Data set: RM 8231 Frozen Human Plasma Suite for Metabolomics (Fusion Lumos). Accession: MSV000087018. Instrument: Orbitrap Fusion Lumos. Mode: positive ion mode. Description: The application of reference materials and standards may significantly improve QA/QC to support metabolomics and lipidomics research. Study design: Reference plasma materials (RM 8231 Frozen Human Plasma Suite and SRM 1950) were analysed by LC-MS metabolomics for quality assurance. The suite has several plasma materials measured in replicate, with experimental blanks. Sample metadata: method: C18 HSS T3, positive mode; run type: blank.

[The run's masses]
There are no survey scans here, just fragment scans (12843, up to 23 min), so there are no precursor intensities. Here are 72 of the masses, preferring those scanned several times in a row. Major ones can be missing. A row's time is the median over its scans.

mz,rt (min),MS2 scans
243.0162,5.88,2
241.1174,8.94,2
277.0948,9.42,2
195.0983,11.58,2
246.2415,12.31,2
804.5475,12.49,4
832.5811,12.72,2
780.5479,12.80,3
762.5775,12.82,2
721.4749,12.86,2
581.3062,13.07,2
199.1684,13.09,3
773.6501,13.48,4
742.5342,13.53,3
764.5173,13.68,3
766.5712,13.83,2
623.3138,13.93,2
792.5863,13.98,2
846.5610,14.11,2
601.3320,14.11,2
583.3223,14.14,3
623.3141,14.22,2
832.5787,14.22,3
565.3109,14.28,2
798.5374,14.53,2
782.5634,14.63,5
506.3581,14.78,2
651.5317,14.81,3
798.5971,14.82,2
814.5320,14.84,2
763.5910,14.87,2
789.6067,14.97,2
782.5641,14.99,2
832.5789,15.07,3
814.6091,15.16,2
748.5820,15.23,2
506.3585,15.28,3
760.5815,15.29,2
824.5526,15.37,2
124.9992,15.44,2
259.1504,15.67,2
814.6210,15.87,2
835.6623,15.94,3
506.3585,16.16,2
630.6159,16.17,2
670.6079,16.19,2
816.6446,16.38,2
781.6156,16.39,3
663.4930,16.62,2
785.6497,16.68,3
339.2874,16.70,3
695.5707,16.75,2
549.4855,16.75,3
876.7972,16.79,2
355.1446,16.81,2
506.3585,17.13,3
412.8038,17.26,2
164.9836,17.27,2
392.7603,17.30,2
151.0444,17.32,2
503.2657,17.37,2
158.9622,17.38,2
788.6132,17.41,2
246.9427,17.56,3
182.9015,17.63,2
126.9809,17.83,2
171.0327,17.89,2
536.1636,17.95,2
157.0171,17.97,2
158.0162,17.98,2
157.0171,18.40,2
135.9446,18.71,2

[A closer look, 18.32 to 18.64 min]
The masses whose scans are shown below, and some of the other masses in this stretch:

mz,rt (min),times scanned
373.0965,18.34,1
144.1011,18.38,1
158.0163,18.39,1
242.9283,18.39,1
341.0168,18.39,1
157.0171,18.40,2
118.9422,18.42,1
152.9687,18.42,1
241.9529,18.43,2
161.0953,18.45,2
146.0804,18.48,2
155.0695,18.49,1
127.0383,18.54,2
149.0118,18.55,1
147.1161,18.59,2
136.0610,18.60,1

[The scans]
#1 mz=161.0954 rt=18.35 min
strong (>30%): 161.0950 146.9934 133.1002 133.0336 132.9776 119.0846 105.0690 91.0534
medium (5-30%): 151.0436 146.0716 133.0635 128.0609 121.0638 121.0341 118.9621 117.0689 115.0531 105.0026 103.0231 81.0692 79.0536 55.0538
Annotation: Assigned ions: 133.1002 C10H13+, 119.0846 C9H11+, 105.0690 C8H9+, 91.0534 C7H7+. Ion formula C11H13O+; adduct and structure open.

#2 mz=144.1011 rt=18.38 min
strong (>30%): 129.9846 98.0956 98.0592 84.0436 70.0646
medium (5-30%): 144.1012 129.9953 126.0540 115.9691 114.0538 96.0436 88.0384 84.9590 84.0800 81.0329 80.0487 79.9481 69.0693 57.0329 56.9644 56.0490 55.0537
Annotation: Fragment formulas: 98.0956 C6H12N+, 98.0592 C5H8NO+, 96.0436 C5H6NO+, 84.0436 C4H6NO+, 70.0646 C4H8N+, 56.0490 C3H6N+. Ion formula C7H14NO2+; adduct and structure open.

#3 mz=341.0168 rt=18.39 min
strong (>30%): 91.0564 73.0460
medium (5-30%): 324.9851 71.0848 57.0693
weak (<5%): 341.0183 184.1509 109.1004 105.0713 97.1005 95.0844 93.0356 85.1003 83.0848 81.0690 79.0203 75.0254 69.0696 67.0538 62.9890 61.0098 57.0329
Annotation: Likely metal adduct ion.

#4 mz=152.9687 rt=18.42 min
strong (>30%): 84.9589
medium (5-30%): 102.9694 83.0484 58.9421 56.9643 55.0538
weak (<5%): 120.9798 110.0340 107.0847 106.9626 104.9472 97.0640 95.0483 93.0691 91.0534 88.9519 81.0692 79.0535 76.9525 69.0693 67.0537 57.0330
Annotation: No formula scored well. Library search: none.

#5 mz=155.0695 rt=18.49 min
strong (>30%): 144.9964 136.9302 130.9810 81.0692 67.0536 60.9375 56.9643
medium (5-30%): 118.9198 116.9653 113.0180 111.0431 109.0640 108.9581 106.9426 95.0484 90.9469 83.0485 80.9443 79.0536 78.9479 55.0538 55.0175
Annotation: Mass differences fit CH2O2 to 109.0640, C2H4O2 to 95.0484, C2H2O3 to 81.0692. Assigned product ions: 109.0640 C7H9O+, 81.0692 C6H9+, 67.0536 C5H7+. Ion formula C8H11O3+; adduct and structure open. Much of the strong signal is not assigned to this ion.

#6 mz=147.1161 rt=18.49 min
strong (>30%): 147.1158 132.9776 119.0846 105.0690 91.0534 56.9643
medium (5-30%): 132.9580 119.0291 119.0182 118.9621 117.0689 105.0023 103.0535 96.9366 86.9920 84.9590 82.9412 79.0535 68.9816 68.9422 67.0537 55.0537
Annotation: Fragment formulas: 119.0846 C9H11+, 105.0690 C8H9+, 91.0534 C7H7+. Ion formula C11H15+; adduct and structure open. May be an in-source fragment.

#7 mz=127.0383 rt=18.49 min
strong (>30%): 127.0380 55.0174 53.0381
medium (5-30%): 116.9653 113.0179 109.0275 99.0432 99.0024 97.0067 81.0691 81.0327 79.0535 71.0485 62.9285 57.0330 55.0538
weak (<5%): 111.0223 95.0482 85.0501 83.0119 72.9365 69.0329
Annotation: Assigned product ions: 109.0275 C6H5O2+, 81.0327 C5H5O+, 71.0485 C4H7O+, 55.0538 C4H7+, 55.0174 C3H3O+, 53.0381 C4H5+. Ion formula C6H7O3+; adduct and structure open.

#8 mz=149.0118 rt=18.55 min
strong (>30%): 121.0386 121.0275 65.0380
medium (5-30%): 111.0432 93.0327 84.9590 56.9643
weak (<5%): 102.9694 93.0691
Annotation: No formula scored well. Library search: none.

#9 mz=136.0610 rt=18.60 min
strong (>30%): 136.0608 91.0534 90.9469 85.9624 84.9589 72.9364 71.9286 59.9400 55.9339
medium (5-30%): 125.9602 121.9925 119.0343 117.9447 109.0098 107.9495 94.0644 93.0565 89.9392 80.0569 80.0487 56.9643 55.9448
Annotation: Mass differences fit NH3 to 119.0343. Ion formula C5H6N5+; adduct and structure open. Much of the strong signal is not assigned to this ion.

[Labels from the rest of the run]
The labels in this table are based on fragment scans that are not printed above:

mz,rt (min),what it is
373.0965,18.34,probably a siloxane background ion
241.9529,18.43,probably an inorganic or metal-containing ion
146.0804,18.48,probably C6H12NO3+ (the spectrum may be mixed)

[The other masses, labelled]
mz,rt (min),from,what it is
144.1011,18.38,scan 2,C7H14NO2+
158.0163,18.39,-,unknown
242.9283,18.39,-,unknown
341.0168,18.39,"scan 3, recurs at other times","probably a metal adduct ion (perhaps background, or a peak's tail)"
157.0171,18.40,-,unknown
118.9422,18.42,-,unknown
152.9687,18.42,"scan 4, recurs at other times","unknown (perhaps background, or a peak's tail)"
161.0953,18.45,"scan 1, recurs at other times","C11H13O+ (perhaps background, or a peak's tail)"
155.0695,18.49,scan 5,probably C8H11O3+ (the spectrum may be mixed)
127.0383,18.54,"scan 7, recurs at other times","C6H7O3+ (perhaps background, or a peak's tail)"
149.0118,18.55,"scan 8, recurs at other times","unknown (perhaps background, or a peak's tail)"
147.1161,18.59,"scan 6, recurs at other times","C11H15+ (perhaps background, or a peak's tail)"
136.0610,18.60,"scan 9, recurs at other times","probably C5H6N5+ (the spectrum may be mixed) (perhaps background, or a peak's tail)"